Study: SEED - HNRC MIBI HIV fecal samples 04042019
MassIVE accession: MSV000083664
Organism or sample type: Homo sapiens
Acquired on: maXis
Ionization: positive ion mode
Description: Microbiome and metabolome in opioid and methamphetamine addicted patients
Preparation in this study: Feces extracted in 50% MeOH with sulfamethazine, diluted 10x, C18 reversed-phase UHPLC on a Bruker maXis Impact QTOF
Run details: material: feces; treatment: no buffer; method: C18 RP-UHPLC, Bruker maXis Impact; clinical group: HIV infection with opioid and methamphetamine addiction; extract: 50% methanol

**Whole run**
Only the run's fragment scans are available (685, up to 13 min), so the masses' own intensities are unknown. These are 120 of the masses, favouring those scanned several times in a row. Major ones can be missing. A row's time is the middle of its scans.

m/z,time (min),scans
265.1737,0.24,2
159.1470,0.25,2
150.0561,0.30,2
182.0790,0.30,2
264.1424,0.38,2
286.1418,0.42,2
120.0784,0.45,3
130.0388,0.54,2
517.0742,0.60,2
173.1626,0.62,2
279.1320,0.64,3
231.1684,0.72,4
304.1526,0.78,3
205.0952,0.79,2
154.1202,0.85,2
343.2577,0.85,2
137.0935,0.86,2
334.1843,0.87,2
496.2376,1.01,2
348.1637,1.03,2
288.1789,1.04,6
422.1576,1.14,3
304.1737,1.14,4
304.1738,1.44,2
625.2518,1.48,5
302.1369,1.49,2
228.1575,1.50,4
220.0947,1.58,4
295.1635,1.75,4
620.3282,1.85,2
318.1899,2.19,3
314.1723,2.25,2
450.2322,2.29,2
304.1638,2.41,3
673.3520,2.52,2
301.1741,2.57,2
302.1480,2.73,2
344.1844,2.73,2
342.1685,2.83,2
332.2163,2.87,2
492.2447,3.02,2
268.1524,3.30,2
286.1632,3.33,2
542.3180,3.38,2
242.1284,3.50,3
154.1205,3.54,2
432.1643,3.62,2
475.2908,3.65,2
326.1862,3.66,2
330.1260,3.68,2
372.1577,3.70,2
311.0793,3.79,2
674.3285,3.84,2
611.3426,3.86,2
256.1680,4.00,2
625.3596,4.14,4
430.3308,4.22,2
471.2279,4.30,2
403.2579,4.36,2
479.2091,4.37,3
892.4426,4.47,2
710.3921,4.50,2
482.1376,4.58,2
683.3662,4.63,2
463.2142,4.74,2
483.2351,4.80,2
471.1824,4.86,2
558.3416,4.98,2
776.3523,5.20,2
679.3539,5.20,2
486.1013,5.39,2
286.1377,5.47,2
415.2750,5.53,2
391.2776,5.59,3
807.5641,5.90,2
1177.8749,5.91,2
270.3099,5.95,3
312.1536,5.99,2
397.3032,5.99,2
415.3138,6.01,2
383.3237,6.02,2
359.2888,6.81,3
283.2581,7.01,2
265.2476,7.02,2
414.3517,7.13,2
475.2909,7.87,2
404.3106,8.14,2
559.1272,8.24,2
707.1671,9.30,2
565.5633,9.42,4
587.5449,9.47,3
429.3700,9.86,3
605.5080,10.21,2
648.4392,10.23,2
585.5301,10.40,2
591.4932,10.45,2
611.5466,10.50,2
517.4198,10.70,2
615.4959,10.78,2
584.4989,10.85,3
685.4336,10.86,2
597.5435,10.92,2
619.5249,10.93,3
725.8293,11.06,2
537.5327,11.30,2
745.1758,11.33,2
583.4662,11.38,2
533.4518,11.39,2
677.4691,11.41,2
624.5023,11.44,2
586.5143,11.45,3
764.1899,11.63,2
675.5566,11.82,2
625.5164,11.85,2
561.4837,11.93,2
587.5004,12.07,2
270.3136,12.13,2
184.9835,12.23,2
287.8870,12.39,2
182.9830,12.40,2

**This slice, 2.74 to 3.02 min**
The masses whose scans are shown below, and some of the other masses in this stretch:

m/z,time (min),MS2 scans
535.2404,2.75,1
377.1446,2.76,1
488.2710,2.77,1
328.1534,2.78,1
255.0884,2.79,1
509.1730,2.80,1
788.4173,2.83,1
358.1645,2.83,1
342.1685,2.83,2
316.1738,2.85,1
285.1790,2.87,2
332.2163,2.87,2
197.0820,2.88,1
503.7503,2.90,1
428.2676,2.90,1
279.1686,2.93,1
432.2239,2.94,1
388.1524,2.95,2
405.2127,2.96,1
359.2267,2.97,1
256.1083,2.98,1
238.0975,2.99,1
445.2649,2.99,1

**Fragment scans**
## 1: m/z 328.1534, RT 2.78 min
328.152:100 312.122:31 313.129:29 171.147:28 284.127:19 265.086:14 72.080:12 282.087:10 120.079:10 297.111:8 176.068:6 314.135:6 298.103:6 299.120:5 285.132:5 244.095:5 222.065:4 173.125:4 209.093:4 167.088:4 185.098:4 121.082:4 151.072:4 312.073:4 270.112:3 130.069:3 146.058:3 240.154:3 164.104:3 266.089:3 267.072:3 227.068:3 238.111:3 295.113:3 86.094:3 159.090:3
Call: Ion C19H22NO4+, likely [M+H]+ of C19H21NO4; structure open. Confidence 0.80.
Ranked candidates for C19H21NO4 [M+H]+:
  COc1ccc(C2=NCCc3cc(OC)c(OC)cc32)cc1OC (0.23)
  something else (0.77)
Annotated peaks:
  m/z 72.080 C4H10N+
  m/z 120.079 C8H10N+
  m/z 146.058 C9H8NO+ loss of C10H14O3
  m/z 164.104 C10H14NO+ loss of C9H8O3
  m/z 176.068 C10H10NO2+ loss of C9H12O2
  m/z 209.093 C15H13O+ loss of C4H9NO3
  m/z 227.068 C14H11O3+ loss of C5H11NO
  m/z 244.095 C14H14NO3+ loss of C5H8O
  m/z 265.086 C17H13O3+
  m/z 270.112 C16H16NO3+ loss of C3H6O
  m/z 284.127 C17H18NO3+ loss of C2H4O
  m/z 297.111 C18H17O4+ loss of CH5N
  m/z 298.103 C17H16NO4+ loss of C2H6
  m/z 312.122 C18H18NO4+ loss of CH4
  m/z 328.152 precursor

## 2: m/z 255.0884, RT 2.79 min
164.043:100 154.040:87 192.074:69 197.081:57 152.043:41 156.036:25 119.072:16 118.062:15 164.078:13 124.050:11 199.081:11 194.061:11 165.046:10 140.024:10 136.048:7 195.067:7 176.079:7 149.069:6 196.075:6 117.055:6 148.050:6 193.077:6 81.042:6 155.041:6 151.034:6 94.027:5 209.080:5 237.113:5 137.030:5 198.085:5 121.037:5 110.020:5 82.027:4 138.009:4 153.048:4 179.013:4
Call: Ranked ion formulas (unconfirmed): C10H15N4O2S+, score 0.08. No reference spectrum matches.

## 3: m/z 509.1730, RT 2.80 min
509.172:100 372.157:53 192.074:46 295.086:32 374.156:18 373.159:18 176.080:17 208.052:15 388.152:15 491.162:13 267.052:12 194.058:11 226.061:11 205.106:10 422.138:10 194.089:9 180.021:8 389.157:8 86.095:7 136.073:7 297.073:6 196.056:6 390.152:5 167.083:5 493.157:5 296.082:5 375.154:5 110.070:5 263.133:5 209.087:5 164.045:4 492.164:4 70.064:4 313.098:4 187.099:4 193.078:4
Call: Neutral losses: H2O to 491.162. Small ions: 86.095 C5H12N+, 70.064 C4H8N+. Ranked ion formulas (unconfirmed): C23H29N2O11+, score 0.38. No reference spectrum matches.

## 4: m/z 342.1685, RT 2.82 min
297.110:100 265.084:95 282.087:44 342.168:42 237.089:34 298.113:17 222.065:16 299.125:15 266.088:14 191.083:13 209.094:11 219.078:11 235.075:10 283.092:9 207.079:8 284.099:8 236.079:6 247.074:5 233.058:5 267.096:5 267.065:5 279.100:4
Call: The ion is C20H24NO4+. Confidence 1.00. Class: Aporphines.
Annotated peaks:
  m/z 191.083 C15H11+ loss of C5H13NO4
  m/z 207.079 C15H11O+ loss of C5H13NO3
  m/z 209.094 C15H13O+ loss of C5H11NO3
  m/z 237.089 C16H13O2+ loss of C4H11NO2
  m/z 247.074 C17H11O2+
  m/z 265.084 C17H13O3+
  m/z 279.100 C18H15O3+
  m/z 297.110 C18H17O4+ loss of C2H7N
  m/z 299.125 C18H19O4+ loss of C2H5N
  m/z 342.168 precursor

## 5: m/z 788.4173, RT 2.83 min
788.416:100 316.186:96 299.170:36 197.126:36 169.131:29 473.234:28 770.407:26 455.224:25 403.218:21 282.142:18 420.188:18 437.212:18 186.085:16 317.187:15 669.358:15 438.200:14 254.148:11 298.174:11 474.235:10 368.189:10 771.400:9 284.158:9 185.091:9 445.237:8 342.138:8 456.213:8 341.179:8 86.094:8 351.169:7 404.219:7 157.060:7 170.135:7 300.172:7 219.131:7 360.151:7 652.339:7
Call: Best ion formula, uncertain: C33H58N9O13+. Confidence 0.68.
Annotated peaks:
  m/z 157.060 C6H9N2O3+
  m/z 169.131 C9H17N2O+
  m/z 185.091 C8H13N2O3+
  m/z 254.148 C12H20N3O3+
  m/z 770.407 C33H56N9O12+ loss of H2O
  m/z 788.416 precursor

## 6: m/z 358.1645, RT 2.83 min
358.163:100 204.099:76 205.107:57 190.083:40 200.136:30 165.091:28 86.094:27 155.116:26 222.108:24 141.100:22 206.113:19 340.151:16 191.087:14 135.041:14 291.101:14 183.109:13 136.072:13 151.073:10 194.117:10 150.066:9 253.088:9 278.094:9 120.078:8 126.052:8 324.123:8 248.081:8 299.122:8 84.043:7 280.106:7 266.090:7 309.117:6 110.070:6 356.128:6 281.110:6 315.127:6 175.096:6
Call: Best ion formula, uncertain: C20H24NO5+. Confidence 0.56.
Annotated peaks:
  m/z 84.043 C4H6NO+
  m/z 86.094 C5H12N+
  m/z 126.052 C6H8NO2+
  m/z 135.041 C8H7O2+
  m/z 151.073 C9H11O2+
  m/z 165.091 C10H13O2+ loss of C10H11NO3
  m/z 175.096 C8H15O4+ loss of C12H9NO
  m/z 190.083 C11H12NO2+ loss of C9H12O3
  m/z 194.117 C11H16NO2+ loss of C9H8O3
  m/z 204.099 C12H14NO2+ loss of C8H10O3
  m/z 205.107 C9H17O5+ loss of C11H7N
  m/z 291.101 C19H15O3+
  m/z 299.122 C18H19O4+ loss of C2H5NO
  m/z 324.123 C19H18NO4+
  m/z 340.151 C20H22NO4+ loss of H2O
  m/z 358.163 precursor

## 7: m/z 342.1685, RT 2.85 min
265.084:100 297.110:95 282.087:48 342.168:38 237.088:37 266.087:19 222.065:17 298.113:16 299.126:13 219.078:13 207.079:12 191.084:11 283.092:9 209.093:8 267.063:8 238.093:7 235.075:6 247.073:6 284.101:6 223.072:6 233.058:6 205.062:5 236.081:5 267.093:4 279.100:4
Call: The ion is C20H24NO4+. Confidence 1.00.
Annotated peaks:
  m/z 191.084 C15H11+ loss of C5H13NO4
  m/z 207.079 C15H11O+ loss of C5H13NO3
  m/z 209.093 C15H13O+ loss of C5H11NO3
  m/z 223.072 C15H11O2+ loss of C5H13NO2
  m/z 237.088 C16H13O2+ loss of C4H11NO2
  m/z 247.073 C17H11O2+
  m/z 265.084 C17H13O3+
  m/z 279.100 C18H15O3+
  m/z 297.110 C18H17O4+ loss of C2H7N
  m/z 299.126 C18H19O4+ loss of C2H5N
  m/z 342.168 precursor

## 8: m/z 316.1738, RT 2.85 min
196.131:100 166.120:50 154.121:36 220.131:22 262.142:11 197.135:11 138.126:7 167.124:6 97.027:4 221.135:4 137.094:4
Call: Ion C15H26NO6+, likely [M+H]+ of C15H25NO6; structure open. Confidence 0.86.
Annotated peaks:
  m/z 97.027 C5H5O2+
  m/z 137.094 C9H13O+ loss of C6H13NO5
  m/z 138.126 C9H16N+ loss of C6H10O6
  m/z 154.121 C9H16NO+ loss of C6H10O5
  m/z 166.120 C10H16NO+ loss of C5H10O5
  m/z 196.131 C11H18NO2+ loss of C4H8O4
  m/z 220.131 C13H18NO2+
  m/z 262.142 C15H20NO3+ loss of 3 H2O

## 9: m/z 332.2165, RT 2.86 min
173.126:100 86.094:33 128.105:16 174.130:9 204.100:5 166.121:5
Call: Ion C15H30N3O5+, likely [M+H]+ of C15H29N3O5; structure open. Confidence 0.95. Class: Carboxylic acids and derivatives.
Ranked candidates for C15H29N3O5 [M+H]+:
  Ser-Ile-Ile, CCC(C)C(NC(=O)C(NC(=O)C(N)CO)C(C)CC)C(=O)O (0.16)
  Ser-Ile-Leu, CCC(C)C(NC(=O)C(N)CO)C(=O)NC(CC(C)C)C(=O)O (0.10)
  Ser-Leu-Leu, CC(C)CC(NC(=O)C(CC(C)C)NC(=O)C(N)CO)C(=O)O (0.04)
  Ser-Leu-Ile, CCC(C)C(NC(=O)C(CC(C)C)NC(=O)C(N)CO)C(=O)O (0.04)
  something else (0.66)
Annotated peaks:
  m/z 86.094 C5H12N+
  m/z 128.105 C7H14NO+
  m/z 166.121 C10H16NO+ loss of C5H14N2O4
  m/z 173.126 C8H17N2O2+ loss of C7H13NO3
  m/z 204.100 C12H14NO2+

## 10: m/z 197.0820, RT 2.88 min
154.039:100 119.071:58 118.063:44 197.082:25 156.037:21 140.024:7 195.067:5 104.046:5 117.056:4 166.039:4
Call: Likely 1-(3-Chlorophenyl)piperazine, Clc1cccc(N2CCNCC2)c1 (C10H13ClN2, [M+H]+). Confidence 0.79.
Ranked candidates for C10H13ClN2 [M+H]+:
  1-(3-Chlorophenyl)piperazine, Clc1cccc(N2CCNCC2)c1 (0.79)
  something else (0.21)
Annotated peaks:
  m/z 118.063 C8H8N+ loss of C2H6ClN
  m/z 140.024 C7H7ClN+ loss of C3H7N
  m/z 154.039 C8H9ClN+ loss of C2H5N
  m/z 166.039 C9H9ClN+ loss of CH5N
  m/z 197.082 precursor

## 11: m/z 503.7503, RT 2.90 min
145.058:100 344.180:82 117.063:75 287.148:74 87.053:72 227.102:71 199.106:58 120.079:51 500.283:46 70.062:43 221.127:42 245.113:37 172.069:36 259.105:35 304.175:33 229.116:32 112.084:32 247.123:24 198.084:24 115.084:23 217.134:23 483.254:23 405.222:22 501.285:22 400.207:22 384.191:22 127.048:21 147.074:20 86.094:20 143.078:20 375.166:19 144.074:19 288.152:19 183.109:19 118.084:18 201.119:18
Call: Small ions: 145.058 C5H9N2O3+, 118.084 C5H12NO2+, 117.063 C4H9N2O2+, 87.053 C3H7N2O+, 86.094 C5H12N+. Often a marker: 86.094 (leucine or isoleucine immonium); isomers are possible. No confident formula. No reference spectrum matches.

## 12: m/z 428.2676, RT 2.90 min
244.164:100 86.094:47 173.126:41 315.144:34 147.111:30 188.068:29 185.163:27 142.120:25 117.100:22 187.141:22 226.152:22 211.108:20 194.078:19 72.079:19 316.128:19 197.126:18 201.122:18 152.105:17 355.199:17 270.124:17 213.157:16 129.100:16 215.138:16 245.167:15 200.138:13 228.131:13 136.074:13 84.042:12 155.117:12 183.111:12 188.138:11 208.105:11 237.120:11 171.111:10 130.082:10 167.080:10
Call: Small ions: 117.100 C5H13N2O+, 86.094 C5H12N+, 72.079 C4H10N+. Often a marker: 86.094 (leucine or isoleucine immonium); isomers are possible. No confident formula. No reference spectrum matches.

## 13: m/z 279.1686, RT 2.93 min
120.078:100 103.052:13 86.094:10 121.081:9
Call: [M+H]+ of C15H22N2O3; a weak lead is 2-[[(2S)-2-amino-3-phenylpropanoyl]amino]hexanoic acid, CCCCC(NC(=O)C(N)Cc1ccccc1)C(=O)O or something close to it. A better scan would help confirm this. Confidence 0.52.
Annotated peaks:
  m/z 86.094 C5H12N+ loss of C10H11NO3
  m/z 103.052 C8H7+ loss of C7H16N2O3
  m/z 120.078 C8H10N+ loss of C7H13NO3

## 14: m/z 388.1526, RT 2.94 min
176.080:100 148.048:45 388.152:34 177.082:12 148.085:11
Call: Tentatively 4'-hydroxytrazodone, O=c1n(CCCN2CCN(c3ccc(O)c(Cl)c3)CC2)nc2ccccn12 (C19H22ClN5O2, [M+H]+). Confidence 0.63. Class: Diazinanes.
Ranked candidates for C19H22ClN5O2 [M+H]+:
  4'-hydroxytrazodone, O=c1n(CCCN2CCN(c3ccc(O)c(Cl)c3)CC2)nc2ccccn12 (0.63)
  O=c1n(CCC[N+]2([O-])CCN(c3cccc(Cl)c3)CC2)nc2ccccn12 (0.04)
  something else (0.33)
Annotated peaks:
  m/z 148.048 C7H6N3O+
  m/z 148.085 C8H10N3+
  m/z 176.080 C9H10N3O+
  m/z 388.152 precursor

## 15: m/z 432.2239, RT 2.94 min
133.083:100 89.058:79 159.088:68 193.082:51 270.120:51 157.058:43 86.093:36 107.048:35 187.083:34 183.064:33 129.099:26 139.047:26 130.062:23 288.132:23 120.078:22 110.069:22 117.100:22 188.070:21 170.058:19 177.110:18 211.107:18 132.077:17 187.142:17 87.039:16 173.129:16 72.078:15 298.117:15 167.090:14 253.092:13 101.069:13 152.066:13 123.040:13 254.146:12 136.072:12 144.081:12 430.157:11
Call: [M+H]+ of C21H29N5O5; a weak lead is CC(C)C(N)C(=O)NC(CCC(N)=O)C(=O)NC(Cc1c[nH]c2ccccc12)C(=O)O or something close to it. A better scan would help confirm this. Confidence 0.70.
Annotated peaks:
  m/z 101.069 C4H9N2O+
  m/z 107.048 C7H7O+
  m/z 110.069 C5H8N3+
  m/z 123.040 C2H7N2O4+
  m/z 144.081 C10H10N+
  m/z 152.066 C3H10N3O4+
  m/z 170.058 C11H8NO+
  m/z 173.129 C8H17N2O2+
  m/z 187.142 C9H19N2O2+
  m/z 188.070 C11H10NO2+
  m/z 211.107 C10H15N2O3+
  m/z 253.092 C10H13N4O4+ loss of C11H17NO
  m/z 288.132 C15H18N3O3+ loss of C6H12N2O2
  m/z 298.117 C16H16N3O3+ loss of C5H14N2O2

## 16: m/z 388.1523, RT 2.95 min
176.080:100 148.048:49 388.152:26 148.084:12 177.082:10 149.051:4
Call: Tentatively 4'-hydroxytrazodone, O=c1n(CCCN2CCN(c3ccc(O)c(Cl)c3)CC2)nc2ccccn12 (C19H22ClN5O2, [M+H]+). Confidence 0.63.
Ranked candidates for C19H22ClN5O2 [M+H]+:
  4'-hydroxytrazodone, O=c1n(CCCN2CCN(c3ccc(O)c(Cl)c3)CC2)nc2ccccn12 (0.63)
  O=c1n(CCC[N+]2([O-])CCN(c3cccc(Cl)c3)CC2)nc2ccccn12 (0.04)
  something else (0.33)
Annotated peaks:
  m/z 148.048 C7H6N3O+
  m/z 148.084 C8H10N3+
  m/z 176.080 C9H10N3O+
  m/z 388.152 precursor

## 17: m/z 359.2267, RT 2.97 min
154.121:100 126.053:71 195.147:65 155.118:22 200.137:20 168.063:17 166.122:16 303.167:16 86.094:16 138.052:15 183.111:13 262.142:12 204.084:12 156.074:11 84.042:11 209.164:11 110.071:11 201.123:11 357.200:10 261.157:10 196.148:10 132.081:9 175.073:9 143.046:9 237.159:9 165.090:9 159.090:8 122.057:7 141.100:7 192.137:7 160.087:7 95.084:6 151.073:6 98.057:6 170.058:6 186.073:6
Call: [M+H]+ of C16H30N4O5; a weak lead is Asn-Ile-Leu, CCC(C)C(NC(=O)C(N)CC(N)=O)C(=O)NC(CC(C)C)C(=O)O or something close to it. A better scan would help confirm this. Confidence 0.51.
Annotated peaks:
  m/z 95.084 C7H11+
  m/z 110.071 C5H8N3+
  m/z 126.053 C6H8NO2+
  m/z 132.081 C9H10N+
  m/z 141.100 C7H13N2O+
  m/z 154.121 C9H16NO+
  m/z 155.118 C8H15N2O+
  m/z 156.074 C6H10N3O2+
  m/z 159.090 C10H11N2+
  m/z 165.090 C10H13O2+ loss of C6H18N4O3
  m/z 166.122 C10H16NO+ loss of C6H15N3O4
  m/z 168.063 C8H10NO3+ loss of C8H21N3O2
  m/z 170.058 C11H8NO+
  m/z 175.073 C11H11O2+
  m/z 183.111 C9H15N2O2+ loss of C7H16N2O3
  m/z 192.137 C12H18NO+ loss of C4H13N3O4
  m/z 195.147 C11H19N2O+ loss of C5H12N2O4
  m/z 200.137 C9H18N3O2+ loss of C7H13NO3
  m/z 201.123 C9H17N2O3+ loss of C7H14N2O2
  m/z 204.084 C8H14NO5+ loss of C8H17N3
  m/z 209.164 C12H21N2O+ loss of C4H10N2O4
  m/z 237.159 C13H21N2O2+ loss of C3H10N2O3
  m/z 261.157 C15H21N2O2+
  m/z 262.142 C15H20NO3+
  m/z 303.167 C12H23N4O5+ loss of C4H8

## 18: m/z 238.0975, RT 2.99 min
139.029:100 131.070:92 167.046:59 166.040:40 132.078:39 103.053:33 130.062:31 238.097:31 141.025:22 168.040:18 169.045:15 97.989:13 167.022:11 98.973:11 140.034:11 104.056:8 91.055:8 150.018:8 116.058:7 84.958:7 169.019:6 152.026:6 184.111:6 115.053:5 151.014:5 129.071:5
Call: [M+H-H2O]+ of C13H18ClNO2; a weak lead is Radafaxine, CC1NC(C)(C)COC1(O)c1cccc(Cl)c1 or something close to it. This ion alone may not settle the call. Confidence 0.52.
Annotated peaks:
  m/z 91.055 C7H7+ loss of C6H10ClNO
  m/z 103.053 C8H7+ loss of C5H10ClNO
  m/z 115.053 C9H7+ loss of C4H10ClNO
  m/z 132.078 C9H10N+ loss of C4H7ClO
  m/z 139.029 C8H8Cl+ loss of C5H9NO
  m/z 152.026 C8H7ClN+ loss of C5H10O
  m/z 166.040 C9H9ClN+ loss of C4H8O
  m/z 184.111 C13H14N+
  m/z 238.097 precursor

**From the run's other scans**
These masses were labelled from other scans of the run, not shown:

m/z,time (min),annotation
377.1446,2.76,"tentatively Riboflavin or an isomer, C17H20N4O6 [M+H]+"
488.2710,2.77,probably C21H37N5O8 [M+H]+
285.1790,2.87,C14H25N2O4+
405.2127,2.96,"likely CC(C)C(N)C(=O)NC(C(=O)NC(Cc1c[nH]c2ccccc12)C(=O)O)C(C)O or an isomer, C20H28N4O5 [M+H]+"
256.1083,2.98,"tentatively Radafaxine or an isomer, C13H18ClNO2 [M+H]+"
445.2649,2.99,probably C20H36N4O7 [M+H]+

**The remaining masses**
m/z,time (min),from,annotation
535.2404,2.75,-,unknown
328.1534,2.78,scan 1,probably C19H21NO4 [M+H]+
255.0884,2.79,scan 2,unknown
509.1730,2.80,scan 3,unknown
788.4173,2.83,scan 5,tentatively C33H58N9O13+
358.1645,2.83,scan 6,tentatively C20H24NO5+
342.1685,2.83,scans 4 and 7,C20H24NO4+
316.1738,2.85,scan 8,probably C15H25NO6 [M+H]+
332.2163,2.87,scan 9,probably C15H29N3O5 [M+H]+
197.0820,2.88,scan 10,"likely 1-(3-Chlorophenyl)piperazine, C10H13ClN2 [M+H]+"
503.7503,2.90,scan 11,unknown
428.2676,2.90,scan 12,unknown
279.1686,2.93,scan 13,"tentatively 2-[[(2S)-2-amino-3-phenylpropanoyl]amino]hexanoic acid or an isomer, C15H22N2O3 [M+H]+"
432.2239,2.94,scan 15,"tentatively CC(C)C(N)C(=O)NC(CCC(N)=O)C(=O)NC(Cc1c[nH]c2ccccc12)C(=O)O or an isomer, C21H29N5O5 [M+H]+"
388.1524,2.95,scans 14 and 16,"tentatively 4'-hydroxytrazodone, C19H22ClN5O2 [M+H]+"
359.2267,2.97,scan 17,"tentatively Asn-Ile-Leu or an isomer, C16H30N4O5 [M+H]+"
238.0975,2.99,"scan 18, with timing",probably [M+H-H2O]+ of the molecule that gives 256.1083 (tentatively Radafaxine or an isomer)

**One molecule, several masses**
- At 2.98 min, 2 masses probably come from one molecule, tentatively Radafaxine or an isomer (C13H18ClNO2): 256.1083 [M+H]+ and 238.0975 [M+H-H2O]+.